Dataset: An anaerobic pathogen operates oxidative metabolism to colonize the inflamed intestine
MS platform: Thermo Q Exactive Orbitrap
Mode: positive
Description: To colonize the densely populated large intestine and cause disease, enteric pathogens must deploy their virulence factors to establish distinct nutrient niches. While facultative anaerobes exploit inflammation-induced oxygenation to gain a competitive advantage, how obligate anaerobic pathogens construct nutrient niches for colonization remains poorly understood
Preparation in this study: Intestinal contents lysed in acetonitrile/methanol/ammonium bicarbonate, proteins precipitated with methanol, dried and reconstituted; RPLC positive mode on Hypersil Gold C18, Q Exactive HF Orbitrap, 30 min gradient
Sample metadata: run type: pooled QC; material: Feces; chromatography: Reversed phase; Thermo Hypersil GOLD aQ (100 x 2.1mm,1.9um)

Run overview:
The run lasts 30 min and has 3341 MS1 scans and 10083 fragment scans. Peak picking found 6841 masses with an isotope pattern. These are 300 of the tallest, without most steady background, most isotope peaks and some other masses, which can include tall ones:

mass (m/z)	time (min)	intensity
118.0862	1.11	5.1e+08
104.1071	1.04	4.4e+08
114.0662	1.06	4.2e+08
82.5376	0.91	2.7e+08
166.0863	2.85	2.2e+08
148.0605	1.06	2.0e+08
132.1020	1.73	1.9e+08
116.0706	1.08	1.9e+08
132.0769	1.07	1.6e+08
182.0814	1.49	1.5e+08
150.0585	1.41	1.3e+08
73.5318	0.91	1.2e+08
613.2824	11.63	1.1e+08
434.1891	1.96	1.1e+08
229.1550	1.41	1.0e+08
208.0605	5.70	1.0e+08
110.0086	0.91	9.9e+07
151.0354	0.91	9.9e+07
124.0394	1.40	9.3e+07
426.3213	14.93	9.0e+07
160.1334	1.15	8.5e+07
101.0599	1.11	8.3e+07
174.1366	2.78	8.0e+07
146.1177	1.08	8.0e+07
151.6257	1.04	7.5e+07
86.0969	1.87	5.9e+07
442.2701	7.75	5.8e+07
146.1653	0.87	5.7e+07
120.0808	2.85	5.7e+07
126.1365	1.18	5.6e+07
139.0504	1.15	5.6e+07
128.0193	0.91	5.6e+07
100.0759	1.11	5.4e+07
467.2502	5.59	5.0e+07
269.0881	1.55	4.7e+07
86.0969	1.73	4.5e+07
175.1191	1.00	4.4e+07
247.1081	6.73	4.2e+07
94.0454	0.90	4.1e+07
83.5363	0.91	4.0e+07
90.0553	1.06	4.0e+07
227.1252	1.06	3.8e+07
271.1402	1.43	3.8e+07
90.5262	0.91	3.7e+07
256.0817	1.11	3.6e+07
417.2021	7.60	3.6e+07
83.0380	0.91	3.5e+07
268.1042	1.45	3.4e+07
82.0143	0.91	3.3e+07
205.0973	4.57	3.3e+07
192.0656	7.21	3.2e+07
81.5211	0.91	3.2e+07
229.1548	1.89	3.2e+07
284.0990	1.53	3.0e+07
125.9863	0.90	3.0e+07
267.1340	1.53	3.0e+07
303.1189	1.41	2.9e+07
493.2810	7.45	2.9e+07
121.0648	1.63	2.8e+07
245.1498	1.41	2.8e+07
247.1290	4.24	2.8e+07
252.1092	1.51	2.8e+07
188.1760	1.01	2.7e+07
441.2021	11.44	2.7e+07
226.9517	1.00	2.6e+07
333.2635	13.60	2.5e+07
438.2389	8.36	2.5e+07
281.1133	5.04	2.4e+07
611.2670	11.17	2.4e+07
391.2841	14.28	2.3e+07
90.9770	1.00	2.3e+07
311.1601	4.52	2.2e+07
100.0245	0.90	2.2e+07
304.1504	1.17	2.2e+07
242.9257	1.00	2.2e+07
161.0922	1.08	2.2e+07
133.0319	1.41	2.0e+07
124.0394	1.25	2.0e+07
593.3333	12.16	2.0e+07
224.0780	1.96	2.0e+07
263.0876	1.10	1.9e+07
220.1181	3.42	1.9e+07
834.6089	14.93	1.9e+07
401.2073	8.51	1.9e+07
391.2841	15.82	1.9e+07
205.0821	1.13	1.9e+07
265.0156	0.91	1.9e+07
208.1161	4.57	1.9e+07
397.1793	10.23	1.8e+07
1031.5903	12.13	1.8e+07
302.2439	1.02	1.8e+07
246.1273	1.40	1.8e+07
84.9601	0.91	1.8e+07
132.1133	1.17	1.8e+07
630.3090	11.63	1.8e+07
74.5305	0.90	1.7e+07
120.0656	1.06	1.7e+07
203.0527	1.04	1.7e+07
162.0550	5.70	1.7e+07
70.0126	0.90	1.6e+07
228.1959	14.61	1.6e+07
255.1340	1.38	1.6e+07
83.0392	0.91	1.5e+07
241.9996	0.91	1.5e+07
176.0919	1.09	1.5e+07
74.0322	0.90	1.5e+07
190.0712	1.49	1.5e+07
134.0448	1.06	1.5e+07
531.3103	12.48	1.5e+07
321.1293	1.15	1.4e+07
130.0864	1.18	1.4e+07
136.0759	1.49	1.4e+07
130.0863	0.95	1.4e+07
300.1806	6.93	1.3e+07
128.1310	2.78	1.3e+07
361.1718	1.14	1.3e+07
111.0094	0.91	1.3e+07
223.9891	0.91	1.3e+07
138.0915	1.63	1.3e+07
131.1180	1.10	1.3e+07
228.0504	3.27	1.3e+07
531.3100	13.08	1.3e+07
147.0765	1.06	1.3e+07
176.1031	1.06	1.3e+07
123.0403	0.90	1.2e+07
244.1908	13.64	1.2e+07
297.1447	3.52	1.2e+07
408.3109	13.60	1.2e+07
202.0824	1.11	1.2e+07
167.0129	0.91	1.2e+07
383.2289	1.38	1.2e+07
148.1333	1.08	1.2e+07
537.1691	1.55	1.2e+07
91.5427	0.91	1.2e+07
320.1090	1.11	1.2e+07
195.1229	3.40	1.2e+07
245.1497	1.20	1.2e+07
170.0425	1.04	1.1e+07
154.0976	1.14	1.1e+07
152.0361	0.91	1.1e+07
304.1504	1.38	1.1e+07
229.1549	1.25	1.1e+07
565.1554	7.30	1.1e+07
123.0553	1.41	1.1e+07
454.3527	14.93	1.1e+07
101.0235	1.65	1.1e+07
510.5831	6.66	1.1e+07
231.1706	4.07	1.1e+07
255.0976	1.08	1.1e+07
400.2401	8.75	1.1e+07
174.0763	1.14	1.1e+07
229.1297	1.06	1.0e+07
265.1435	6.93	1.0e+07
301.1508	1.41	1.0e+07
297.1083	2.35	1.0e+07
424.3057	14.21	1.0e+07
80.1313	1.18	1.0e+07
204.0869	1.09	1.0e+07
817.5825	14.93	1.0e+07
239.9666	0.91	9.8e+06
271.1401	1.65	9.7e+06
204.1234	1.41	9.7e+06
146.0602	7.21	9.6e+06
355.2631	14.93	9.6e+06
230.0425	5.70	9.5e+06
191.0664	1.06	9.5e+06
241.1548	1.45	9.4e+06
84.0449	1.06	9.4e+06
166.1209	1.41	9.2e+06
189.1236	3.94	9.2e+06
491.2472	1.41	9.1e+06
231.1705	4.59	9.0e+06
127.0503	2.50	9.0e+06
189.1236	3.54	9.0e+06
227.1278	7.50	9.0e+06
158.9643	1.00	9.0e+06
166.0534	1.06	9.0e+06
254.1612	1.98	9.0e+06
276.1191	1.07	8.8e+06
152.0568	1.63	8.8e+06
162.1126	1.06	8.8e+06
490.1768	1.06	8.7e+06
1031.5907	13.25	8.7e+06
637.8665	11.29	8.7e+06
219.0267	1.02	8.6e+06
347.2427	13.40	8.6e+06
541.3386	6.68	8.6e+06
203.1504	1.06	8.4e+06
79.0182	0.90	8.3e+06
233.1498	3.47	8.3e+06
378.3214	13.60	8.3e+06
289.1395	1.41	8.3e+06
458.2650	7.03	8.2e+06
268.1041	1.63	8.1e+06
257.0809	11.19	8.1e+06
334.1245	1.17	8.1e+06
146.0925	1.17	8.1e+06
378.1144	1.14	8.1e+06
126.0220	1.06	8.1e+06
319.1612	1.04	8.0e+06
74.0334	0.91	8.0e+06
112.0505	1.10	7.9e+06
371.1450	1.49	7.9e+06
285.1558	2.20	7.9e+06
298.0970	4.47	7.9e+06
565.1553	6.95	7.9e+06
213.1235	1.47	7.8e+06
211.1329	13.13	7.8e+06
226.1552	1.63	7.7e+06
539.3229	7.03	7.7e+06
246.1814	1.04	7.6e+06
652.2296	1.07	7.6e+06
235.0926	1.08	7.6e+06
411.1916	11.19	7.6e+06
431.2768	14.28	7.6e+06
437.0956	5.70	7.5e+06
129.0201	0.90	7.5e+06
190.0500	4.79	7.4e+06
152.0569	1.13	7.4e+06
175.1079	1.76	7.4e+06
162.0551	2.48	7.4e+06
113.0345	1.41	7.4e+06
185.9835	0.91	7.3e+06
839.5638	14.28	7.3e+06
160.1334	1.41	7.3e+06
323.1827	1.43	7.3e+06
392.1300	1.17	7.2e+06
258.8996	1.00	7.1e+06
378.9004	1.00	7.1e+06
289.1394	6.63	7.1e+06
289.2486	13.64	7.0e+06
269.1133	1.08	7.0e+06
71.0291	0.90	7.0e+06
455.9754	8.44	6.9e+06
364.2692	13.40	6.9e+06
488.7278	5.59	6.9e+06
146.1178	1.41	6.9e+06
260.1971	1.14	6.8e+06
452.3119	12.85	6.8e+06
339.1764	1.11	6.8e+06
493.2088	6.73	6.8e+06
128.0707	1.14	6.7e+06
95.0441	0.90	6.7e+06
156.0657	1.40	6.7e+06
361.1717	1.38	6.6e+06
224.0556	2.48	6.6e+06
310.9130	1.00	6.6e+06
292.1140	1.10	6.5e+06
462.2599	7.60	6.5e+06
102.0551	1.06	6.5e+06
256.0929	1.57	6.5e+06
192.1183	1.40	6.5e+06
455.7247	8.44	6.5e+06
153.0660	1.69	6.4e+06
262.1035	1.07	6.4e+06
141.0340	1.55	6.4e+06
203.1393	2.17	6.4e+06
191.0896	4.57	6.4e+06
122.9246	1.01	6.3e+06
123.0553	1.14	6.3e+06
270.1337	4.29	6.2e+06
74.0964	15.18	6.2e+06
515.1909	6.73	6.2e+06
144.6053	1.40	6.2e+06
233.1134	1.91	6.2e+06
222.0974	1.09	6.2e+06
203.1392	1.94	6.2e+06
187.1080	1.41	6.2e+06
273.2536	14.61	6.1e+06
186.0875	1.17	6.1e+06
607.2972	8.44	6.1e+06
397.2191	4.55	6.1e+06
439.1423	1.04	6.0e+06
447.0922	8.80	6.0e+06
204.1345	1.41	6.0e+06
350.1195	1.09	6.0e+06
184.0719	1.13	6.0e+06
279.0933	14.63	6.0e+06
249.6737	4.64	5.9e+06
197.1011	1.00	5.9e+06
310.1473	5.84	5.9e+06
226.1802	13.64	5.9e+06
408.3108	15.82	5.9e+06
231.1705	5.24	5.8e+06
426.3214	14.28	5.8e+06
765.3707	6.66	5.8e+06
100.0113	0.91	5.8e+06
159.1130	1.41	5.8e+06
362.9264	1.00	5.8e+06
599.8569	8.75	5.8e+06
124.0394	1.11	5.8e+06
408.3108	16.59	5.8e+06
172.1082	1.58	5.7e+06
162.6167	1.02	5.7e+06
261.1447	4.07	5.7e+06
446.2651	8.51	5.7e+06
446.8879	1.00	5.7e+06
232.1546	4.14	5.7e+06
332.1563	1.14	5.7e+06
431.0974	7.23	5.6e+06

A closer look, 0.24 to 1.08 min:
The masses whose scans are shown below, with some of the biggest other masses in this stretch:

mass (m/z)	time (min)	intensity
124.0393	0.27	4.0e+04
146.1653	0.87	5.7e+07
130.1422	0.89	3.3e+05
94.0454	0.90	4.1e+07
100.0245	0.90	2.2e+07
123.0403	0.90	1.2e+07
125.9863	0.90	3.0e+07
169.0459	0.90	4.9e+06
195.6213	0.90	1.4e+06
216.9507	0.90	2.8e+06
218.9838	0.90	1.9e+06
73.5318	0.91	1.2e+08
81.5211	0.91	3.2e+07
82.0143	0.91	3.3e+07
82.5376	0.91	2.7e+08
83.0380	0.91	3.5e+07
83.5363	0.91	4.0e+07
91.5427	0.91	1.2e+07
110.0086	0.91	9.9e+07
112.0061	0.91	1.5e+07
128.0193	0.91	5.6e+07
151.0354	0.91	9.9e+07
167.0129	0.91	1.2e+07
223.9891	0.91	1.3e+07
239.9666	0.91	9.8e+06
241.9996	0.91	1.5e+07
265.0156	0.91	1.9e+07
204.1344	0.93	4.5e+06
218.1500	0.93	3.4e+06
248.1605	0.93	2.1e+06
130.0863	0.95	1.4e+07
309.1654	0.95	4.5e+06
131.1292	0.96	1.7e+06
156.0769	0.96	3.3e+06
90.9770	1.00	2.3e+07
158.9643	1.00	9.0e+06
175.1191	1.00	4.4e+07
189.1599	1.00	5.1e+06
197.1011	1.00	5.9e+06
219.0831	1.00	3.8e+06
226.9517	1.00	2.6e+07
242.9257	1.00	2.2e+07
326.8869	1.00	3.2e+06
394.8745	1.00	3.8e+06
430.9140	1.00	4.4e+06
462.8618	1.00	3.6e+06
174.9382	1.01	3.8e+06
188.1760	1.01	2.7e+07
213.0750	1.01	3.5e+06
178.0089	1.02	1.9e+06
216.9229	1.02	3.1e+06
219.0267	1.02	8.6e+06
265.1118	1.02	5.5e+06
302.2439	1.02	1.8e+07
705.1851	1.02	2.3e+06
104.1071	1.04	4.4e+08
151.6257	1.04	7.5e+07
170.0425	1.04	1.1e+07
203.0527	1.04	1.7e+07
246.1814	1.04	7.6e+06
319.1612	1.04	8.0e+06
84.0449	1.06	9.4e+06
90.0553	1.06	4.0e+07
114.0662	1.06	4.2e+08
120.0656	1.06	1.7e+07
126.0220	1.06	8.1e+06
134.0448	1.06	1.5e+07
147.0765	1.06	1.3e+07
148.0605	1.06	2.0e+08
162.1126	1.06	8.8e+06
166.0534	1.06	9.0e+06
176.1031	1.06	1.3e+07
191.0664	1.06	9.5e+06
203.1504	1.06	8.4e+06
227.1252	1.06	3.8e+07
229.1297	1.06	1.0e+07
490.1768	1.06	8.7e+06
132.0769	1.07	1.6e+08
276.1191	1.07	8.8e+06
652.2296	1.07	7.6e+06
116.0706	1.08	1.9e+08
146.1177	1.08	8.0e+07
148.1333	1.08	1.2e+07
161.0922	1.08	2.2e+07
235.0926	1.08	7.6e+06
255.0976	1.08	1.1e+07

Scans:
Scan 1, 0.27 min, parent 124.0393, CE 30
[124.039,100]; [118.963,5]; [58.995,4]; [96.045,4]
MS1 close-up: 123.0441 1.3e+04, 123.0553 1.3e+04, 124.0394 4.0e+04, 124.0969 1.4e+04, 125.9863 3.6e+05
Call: Ion C6H6NO2+, likely [M+H]+ of C6H5NO2; structure open.

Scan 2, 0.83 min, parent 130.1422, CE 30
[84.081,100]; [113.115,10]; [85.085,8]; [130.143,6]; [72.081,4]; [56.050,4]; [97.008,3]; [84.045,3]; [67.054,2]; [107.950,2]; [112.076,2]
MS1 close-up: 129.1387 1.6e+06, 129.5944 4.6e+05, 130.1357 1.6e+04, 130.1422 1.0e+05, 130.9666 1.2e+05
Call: Ion formula C7H17N2+; adduct and structure open. The selected precursor is its M+1 isotope peak. Confidence 0.98. The spectrum may be mixed.

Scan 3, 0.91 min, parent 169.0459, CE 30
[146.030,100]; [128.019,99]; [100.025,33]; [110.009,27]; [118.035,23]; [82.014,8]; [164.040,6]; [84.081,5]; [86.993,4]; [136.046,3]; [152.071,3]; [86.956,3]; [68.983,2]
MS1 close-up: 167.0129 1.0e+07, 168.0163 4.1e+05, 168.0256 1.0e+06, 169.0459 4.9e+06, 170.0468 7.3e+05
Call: Likely magnesium adduct ion: MgC5H9N2O3+. Confidence 0.91.

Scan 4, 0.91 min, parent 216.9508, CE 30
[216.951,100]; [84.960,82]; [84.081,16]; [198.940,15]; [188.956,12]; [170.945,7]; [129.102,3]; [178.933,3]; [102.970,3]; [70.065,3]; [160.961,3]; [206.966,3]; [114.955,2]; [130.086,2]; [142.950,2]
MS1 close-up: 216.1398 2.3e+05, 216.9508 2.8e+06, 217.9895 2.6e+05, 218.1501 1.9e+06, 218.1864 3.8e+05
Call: Reads as inorganic or metal-containing ion. Confidence 0.80.

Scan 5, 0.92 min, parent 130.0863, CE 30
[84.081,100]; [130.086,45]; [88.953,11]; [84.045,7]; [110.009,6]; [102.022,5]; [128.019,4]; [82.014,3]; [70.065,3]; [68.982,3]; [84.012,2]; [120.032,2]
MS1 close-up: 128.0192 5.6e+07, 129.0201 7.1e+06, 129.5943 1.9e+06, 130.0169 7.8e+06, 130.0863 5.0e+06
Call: Ion formula C6H12NO2+; adduct and structure open. Possibly formed in the source. Confidence 0.97.
Peak assignments: 84.045 C4H6NO+ | 84.081 C5H10N+ | 130.086 C6H12NO2+ precursor

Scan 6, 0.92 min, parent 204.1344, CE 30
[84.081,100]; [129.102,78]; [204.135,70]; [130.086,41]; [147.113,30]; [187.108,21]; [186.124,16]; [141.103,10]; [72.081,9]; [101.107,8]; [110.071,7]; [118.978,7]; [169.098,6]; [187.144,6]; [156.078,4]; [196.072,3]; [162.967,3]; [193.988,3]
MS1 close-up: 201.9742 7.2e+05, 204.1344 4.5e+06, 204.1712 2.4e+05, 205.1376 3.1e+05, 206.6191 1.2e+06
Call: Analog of N2-Formyl Lysine (NCCCCC(NC=O)C(=O)O); mass difference +29.0265, +CH3N. 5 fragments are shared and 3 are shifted. So [M+H]+ of C8H17N3O3. The formula is firmer than the structure.
Peak assignments: 84.081 C5H10N+ | 101.107 C5H13N2+ | 129.102 C6H13N2O+ | 130.086 C6H12NO2+ | 141.103 C7H13N2O+ | 147.113 C6H15N2O2+ | 169.098 C8H13N2O2+ | 186.124 C8H16N3O2+ | 187.108 C8H15N2O3+ | 204.135 C8H18N3O3+ precursor

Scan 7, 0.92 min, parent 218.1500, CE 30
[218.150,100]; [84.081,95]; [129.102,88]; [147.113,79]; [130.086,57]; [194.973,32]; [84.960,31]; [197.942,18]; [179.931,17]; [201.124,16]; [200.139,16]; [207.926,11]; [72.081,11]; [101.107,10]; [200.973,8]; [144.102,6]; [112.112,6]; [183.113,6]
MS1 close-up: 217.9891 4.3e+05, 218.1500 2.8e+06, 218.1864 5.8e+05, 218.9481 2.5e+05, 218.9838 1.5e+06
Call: Ion formula C9H20N3O3+; adduct and structure open. Confidence 1.00.
Peak assignments: 72.081 C4H10N+ | 84.081 C5H10N+ | 101.107 C5H13N2+ | 112.112 C7H14N+ | 129.102 C6H13N2O+ | 130.086 C6H12NO2+ | 144.102 C7H14NO2+ | 147.113 C6H15N2O2+ | 183.113 C9H15N2O2+ | 200.139 C9H18N3O2+ | 201.124 C9H17N2O3+ | 218.150 C9H20N3O3+ precursor

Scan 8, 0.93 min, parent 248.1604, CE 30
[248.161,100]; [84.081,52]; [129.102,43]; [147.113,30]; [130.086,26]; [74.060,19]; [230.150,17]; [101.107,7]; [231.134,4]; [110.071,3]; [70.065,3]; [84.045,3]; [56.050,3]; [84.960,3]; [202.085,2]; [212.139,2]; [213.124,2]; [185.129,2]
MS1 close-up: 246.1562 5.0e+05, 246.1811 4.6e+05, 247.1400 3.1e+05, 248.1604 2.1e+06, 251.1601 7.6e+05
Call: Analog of Alpha-Aspartyl-lysine (NCCCCC(NC(=O)C(N)CC(=O)O)C(=O)O); mass difference -13.9793, +H2 -O. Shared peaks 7, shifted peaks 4. Ion C10H22N3O4+, neutral C10H21N3O4. Treat the relationship as a lead only.
Peak assignments: 74.060 C3H8NO+ | 84.081 C5H10N+ | 101.107 C5H13N2+ | 129.102 C6H13N2O+ | 130.086 C6H12NO2+ | 147.113 C6H15N2O2+ | 212.139 C10H18N3O2+ | 230.150 C10H20N3O3+ | 248.161 C10H22N3O4+ precursor

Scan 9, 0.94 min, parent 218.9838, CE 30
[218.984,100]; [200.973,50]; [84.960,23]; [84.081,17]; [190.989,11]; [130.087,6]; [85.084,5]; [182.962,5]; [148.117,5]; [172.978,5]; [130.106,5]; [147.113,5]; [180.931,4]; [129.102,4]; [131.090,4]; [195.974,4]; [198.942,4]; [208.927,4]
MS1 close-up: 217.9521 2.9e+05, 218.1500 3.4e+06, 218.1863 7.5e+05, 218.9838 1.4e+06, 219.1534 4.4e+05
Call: Best ion formula, uncertain: C7H4N2NaO3S+. This spectrum alone may not be enough to confirm it. Confidence 0.69.
Peak assignments: 190.989 C6H4N2NaO2S+ | 218.984 C7H4N2NaO3S+ precursor

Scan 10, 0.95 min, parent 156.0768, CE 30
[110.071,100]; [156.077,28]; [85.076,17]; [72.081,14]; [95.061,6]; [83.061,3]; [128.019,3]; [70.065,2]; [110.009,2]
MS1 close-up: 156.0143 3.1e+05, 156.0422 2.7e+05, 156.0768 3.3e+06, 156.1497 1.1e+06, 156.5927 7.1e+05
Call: [M+H]+ of C6H9N3O2, probably histidine, NC(Cc1c[nH]cn1)C(=O)O. Confidence 0.87.
Ranked candidates for C6H9N3O2 [M+H]+: histidine, NC(Cc1c[nH]cn1)C(=O)O 0.87 | something else 0.13
Peak assignments: 72.081 C4H10N+ | 85.076 C4H9N2+ | 95.061 C5H7N2+ | 110.071 C5H8N3+ histidine immonium | 156.077 C6H10N3O2+ precursor

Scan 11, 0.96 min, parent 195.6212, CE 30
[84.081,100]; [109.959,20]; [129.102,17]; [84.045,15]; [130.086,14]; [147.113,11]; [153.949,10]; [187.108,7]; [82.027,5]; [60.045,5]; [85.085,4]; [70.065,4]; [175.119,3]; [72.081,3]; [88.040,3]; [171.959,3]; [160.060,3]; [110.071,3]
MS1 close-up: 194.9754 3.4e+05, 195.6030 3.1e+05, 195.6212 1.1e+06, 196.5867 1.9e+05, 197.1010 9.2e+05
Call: No confident match or formula.

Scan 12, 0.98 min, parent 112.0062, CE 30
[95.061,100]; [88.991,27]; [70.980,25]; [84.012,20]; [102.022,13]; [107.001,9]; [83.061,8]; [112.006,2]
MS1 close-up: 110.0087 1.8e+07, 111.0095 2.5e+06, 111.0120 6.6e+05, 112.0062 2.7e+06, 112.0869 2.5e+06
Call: Likely calcium adduct ion: CaC3H6NO+. Confidence 0.60. The spectrum may be mixed.

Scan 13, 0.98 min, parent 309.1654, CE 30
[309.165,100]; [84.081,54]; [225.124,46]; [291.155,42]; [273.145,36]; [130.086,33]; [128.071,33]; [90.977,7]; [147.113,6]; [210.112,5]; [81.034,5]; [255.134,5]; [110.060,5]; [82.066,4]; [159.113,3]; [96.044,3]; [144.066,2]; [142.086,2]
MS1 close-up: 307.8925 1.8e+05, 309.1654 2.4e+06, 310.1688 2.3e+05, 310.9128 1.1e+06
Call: [M+H]+ of fructosyl-lysine (C12H24N2O7); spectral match. NC(CCCCNCC(=O)C(O)C(O)C(O)CO)C(=O)O Isomers are not excluded.
Peak assignments: 81.034 C5H5O+ | 82.066 C5H8N+ | 84.081 C5H10N+ | 96.044 C5H6NO+ | 110.060 C6H8NO+ | 128.071 C6H10NO2+ | 130.086 C6H12NO2+ (piece *CCCCC(N)C(=O)O) | 144.066 C6H10NO3+ | 147.113 C6H15N2O2+ (piece *NCCCCC(N)C(=O)O) | 159.113 C7H15N2O2+ (piece *CNCCCCC(N)C(=O)O) | 225.124 C11H17N2O3+ | 255.134 C12H19N2O4+ | 273.145 C12H21N2O5+ | 291.155 C12H23N2O6+ | 309.165 C12H25N2O7+ precursor

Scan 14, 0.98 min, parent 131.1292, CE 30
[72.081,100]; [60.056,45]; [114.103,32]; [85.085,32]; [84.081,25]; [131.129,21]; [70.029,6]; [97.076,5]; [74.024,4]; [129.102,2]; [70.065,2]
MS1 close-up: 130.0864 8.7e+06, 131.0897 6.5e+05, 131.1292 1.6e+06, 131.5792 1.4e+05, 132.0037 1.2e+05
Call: [M+H]+ of C5H14N4: Agmatine, N=C(N)NCCCCN. Confidence 0.91.
Ranked candidates for C5H14N4 [M+H]+: Agmatine, N=C(N)NCCCCN 0.91 | something else 0.09
Peak assignments: 72.081 C4H10N+ (piece *CCCCN) | 114.103 C5H12N3+ | 131.129 C5H15N4+ precursor

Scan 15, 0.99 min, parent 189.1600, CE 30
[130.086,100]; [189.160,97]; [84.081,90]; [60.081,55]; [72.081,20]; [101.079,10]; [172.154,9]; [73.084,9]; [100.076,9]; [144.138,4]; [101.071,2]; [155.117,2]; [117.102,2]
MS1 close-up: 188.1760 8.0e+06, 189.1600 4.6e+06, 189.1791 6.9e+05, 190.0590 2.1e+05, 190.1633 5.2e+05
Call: Ion formula C9H21N2O2+; adduct and structure open. Confidence 1.00. Class: Carboxylic acids and derivatives.
Peak assignments: 60.081 C3H10N+ | 72.081 C4H10N+ | 84.081 C5H10N+ | 100.076 C5H10NO+ | 130.086 C6H12NO2+ | 189.160 C9H21N2O2+ precursor

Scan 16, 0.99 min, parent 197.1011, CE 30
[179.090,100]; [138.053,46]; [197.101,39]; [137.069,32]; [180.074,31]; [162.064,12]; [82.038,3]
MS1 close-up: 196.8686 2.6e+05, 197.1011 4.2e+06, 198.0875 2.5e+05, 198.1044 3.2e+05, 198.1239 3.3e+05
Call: Neutral formula C6H14N4O2 ([M+Na]+); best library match Arginine, SMILES N=C(N)NCCCC(N)C(=O)O.
Peak assignments: 137.069 C5H10N2NaO+ | 138.053 C5H9NNaO2+ | 179.090 C6H12N4NaO+ | 180.074 C6H11N3NaO2+ | 197.101 C6H14N4NaO2+ precursor

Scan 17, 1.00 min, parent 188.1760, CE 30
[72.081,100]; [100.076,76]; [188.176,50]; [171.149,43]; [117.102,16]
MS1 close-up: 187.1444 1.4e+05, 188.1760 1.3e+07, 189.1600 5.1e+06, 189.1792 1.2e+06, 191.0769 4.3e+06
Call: N1-Acetylspermidine, C9H21N3O, [M+H]+, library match (level 2). SMILES CC(=O)NCCCNCCCCN Isomers are not excluded.
Peak assignments: 72.081 C4H10N+ (piece *CCCCN) | 100.076 C5H10NO+ (piece *CCCNC(C)=O) | 117.102 C5H13N2O+ (piece *NCCCNC(C)=O) | 171.149 C9H19N2O+ | 188.176 C9H22N3O+ precursor

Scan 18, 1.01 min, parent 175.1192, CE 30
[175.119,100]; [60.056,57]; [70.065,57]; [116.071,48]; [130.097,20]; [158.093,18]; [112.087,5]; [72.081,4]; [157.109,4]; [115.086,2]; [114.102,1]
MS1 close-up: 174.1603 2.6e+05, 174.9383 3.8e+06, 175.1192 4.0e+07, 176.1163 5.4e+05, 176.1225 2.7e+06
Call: Elutes with scan 16, and together they fit one molecule, C6H14N4O2, as [M+Na]+ there and [M+H]+ here. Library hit: Arginine; C6H14N4O2; [M+H]+; C(CNC(=N)N)CC(N)C(=O)O.
Peak assignments: 70.065 C4H8N+ | 72.081 C4H10N+ | 112.087 C5H10N3+ | 114.102 C5H12N3+ | 115.086 C5H11N2O+ | 116.071 C5H10NO2+ (piece *CCCC(N)C(=O)O) | 130.097 C5H12N3O+ | 157.109 C6H13N4O+ | 158.093 C6H12N3O2+ | 175.119 C6H15N4O2+ precursor

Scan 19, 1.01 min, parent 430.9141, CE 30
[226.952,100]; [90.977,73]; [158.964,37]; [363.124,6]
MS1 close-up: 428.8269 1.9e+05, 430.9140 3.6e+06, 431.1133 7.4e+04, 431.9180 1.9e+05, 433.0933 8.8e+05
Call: Reads as salt cluster ion. Confidence 0.80.

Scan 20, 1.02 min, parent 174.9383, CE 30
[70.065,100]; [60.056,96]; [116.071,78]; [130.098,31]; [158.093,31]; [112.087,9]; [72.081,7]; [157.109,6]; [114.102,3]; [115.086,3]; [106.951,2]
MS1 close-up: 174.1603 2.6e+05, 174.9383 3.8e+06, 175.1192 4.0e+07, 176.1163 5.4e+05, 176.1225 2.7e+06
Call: No annotation. The spectrum may be mixed.

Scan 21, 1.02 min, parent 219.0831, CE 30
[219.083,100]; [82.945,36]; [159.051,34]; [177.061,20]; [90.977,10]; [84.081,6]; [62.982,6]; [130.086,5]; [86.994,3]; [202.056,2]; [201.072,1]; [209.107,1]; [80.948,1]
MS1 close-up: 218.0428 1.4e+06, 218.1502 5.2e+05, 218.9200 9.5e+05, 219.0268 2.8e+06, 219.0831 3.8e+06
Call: Appears at about the same time as scan 16, and together they fit one molecule, C6H14N4O2, as [M+Na]+ there and [M+2Na-H]+ here. From this scan alone: Unassigned. The spectrum may be mixed.

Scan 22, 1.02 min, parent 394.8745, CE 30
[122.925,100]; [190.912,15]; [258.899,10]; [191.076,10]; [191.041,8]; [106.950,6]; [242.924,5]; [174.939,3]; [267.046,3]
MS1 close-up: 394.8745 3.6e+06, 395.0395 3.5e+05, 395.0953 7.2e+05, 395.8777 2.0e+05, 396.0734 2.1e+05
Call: Reads as inorganic or metal-containing ion. Confidence 0.80.

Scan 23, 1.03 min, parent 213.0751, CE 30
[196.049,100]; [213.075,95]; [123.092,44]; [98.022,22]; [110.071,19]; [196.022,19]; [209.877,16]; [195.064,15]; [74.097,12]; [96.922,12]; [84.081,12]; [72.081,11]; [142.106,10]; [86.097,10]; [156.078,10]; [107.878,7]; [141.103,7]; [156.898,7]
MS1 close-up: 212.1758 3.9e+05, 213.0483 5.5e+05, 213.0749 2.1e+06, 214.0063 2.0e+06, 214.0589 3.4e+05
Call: Comes out with scan 16, and together they fit one molecule, C6H14N4O2, as [M+Na]+ there and [M+K]+ here. [M+K]+ of C6H14N4O2; best candidate, uncertain: Arginine, NC(N)=NCCCC(N)C(=O)O. This ion alone may not settle the call. Confidence 0.65.
Peak assignments: 72.081 C4H10N+ | 74.097 C4H12N+ | 84.081 C5H10N+ | 86.097 C5H12N+ | 110.071 C5H8N3+ | 195.064 C6H12KN4O+ | 196.049 C6H11KN3O2+ | 213.075 C6H14KN4O2+ precursor

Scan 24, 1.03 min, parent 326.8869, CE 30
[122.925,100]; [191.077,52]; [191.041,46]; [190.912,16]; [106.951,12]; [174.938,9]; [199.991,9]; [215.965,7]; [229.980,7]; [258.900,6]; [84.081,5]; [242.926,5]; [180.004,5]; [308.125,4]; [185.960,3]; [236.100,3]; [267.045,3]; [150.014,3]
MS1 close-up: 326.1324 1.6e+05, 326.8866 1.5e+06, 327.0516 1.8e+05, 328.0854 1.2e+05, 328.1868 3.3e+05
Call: Reads as inorganic or metal-containing ion. Confidence 0.80.

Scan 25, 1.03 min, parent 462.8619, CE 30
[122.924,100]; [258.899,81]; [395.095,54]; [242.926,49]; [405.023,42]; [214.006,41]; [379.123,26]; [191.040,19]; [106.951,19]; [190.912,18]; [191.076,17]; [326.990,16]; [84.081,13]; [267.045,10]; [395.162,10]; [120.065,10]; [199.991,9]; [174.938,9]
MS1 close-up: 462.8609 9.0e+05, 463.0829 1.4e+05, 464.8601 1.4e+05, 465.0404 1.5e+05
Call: By mass alone: 120.065 C4H10NO3+, 84.081 C5H10N+.

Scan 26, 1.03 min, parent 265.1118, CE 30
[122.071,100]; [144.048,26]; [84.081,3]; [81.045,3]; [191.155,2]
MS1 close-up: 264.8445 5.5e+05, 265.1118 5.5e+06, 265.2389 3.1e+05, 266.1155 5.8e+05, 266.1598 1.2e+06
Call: Ion formula C12H17N4OS+; adduct and structure open. Confidence 1.00.
Peak assignments: 122.071 C6H8N3+ | 144.048 C6H10NOS+

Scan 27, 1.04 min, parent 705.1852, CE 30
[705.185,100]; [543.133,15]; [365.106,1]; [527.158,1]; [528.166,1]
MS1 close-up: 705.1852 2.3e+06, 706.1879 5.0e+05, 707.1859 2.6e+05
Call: Ion formula C27H38NaO20+; adduct and structure open. Confidence 0.92.
Ranked candidates for C27H38O20 [M+Na]+: O=C(C=Cc1ccc(O)c(OC2OC(CO)C(O)C(O)C2O)c1)OOCC1OC(O)C(O)C(O)C1OC1OC(CO)C(O)C(O)C1O (in silico) 0.10 | something else 0.90
Peak assignments: 365.106 C12H22NaO11+ | 527.158 C18H32NaO16+ | 543.133 C21H28NaO15+ | 705.185 C27H38NaO20+ precursor

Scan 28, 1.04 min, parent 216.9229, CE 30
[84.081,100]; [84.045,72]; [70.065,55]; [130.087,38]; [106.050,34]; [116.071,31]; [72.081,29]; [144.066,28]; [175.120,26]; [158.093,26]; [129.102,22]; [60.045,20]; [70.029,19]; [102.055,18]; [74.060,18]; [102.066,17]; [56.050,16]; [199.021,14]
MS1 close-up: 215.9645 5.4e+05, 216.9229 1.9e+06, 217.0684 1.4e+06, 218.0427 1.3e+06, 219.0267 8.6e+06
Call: No confident match or formula.

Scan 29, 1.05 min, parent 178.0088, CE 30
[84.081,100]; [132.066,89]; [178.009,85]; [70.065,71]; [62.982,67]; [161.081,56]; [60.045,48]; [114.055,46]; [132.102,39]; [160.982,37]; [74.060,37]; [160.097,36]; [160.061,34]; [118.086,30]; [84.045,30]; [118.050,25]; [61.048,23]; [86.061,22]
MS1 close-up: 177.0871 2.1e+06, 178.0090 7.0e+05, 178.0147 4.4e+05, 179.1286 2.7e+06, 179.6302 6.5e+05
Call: Losses from the precursor: NH3 to 160.982. The spectrum may be mixed.

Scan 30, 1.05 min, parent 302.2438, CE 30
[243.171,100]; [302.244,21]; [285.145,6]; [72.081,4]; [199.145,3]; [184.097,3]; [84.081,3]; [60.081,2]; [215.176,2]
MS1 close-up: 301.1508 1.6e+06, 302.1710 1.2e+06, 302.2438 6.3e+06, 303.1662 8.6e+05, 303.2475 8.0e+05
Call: Best ion formula, uncertain: C15H32N3O3+. Confidence 0.64.
Peak assignments: 72.081 C4H10N+ | 243.171 C12H23N2O3+ | 302.244 C15H32N3O3+ precursor

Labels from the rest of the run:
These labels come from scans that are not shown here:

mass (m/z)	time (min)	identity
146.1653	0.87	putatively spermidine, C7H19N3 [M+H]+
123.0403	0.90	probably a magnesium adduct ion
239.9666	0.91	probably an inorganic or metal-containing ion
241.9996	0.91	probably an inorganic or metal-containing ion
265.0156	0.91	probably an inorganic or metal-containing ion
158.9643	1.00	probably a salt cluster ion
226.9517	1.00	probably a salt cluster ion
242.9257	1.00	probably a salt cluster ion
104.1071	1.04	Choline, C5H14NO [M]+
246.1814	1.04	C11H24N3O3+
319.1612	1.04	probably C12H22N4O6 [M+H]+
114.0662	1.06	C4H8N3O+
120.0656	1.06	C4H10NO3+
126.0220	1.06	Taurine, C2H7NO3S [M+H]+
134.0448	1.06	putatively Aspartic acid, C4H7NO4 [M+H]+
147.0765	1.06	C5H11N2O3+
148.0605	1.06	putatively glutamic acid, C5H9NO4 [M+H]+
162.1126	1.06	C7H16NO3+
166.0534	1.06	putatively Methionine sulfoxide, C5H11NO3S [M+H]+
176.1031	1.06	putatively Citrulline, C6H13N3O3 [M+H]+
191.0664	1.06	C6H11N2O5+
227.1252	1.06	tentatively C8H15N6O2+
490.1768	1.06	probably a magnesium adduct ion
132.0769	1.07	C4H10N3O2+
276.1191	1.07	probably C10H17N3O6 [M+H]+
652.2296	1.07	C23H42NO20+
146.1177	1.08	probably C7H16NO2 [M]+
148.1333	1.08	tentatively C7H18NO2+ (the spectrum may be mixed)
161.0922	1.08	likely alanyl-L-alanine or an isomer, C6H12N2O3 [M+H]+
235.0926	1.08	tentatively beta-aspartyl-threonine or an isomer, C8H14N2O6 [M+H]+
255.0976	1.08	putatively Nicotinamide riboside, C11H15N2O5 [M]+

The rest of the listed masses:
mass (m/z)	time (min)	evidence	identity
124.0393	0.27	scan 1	probably C6H5NO2 [M+H]+
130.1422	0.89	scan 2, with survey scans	probably an isotope peak of 129.1386
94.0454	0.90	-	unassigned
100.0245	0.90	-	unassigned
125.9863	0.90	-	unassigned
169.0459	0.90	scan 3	probably a magnesium adduct ion
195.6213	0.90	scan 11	unassigned
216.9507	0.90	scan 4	probably an inorganic or metal-containing ion
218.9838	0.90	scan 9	tentatively C7H4N2NaO3S+
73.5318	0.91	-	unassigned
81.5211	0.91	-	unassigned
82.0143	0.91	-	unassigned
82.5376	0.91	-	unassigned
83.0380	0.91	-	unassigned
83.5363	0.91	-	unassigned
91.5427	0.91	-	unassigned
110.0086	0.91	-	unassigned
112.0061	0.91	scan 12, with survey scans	probably an isotope peak of 110.0086
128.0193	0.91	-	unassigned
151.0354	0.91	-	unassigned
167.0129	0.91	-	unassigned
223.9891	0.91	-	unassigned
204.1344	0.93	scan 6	probably C8H17N3O3 [M+H]+
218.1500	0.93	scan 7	C9H20N3O3+
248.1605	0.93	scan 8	C10H22N3O4+
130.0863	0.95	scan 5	probably C6H12NO2+
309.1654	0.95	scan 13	putatively fructosyl-lysine, C12H24N2O7 [M+H]+
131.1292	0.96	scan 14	Agmatine, C5H14N4 [M+H]+
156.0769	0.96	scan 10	likely histidine, C6H9N3O2 [M+H]+
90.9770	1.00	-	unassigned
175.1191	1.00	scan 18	putatively Arginine, C6H14N4O2 [M+H]+
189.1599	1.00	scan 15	C9H21N2O2+
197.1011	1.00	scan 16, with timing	probably [M+Na]+ of the molecule that gives 175.1191 (putatively Arginine)
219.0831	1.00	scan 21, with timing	probably [M+2Na-H]+ of the molecule that gives 175.1191 (putatively Arginine)
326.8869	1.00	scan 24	probably an inorganic or metal-containing ion
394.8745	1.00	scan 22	probably an inorganic or metal-containing ion
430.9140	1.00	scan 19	probably a salt cluster ion
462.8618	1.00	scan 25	unassigned
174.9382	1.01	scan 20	unassigned
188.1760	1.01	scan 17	putatively N1-Acetylspermidine, C9H21N3O [M+H]+
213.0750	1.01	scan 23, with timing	probably [M+K]+ of the molecule that gives 175.1191 (putatively Arginine)
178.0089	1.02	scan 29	unassigned
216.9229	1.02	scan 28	unassigned
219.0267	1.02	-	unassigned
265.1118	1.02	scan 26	C12H17N4OS+
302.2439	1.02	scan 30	tentatively C15H32N3O3+
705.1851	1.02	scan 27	C27H38NaO20+
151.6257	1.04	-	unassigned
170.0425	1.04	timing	probably [M+Na]+ of the molecule that gives 148.0605 (putatively glutamic acid)
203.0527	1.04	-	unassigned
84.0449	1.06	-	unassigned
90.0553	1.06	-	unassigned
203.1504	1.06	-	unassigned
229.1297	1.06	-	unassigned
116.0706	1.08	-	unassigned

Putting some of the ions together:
- At 1.00 min, 4 masses probably come from one molecule, putatively Arginine (C6H14N4O2): 175.1191 [M+H]+, 197.1011 [M+Na]+, 213.0750 [M+K]+ and 219.0831 [M+2Na-H]+.
- At 1.06 min, 2 masses probably come from one molecule, putatively glutamic acid (C5H9NO4): 148.0605 [M+H]+ and 170.0425 [M+Na]+.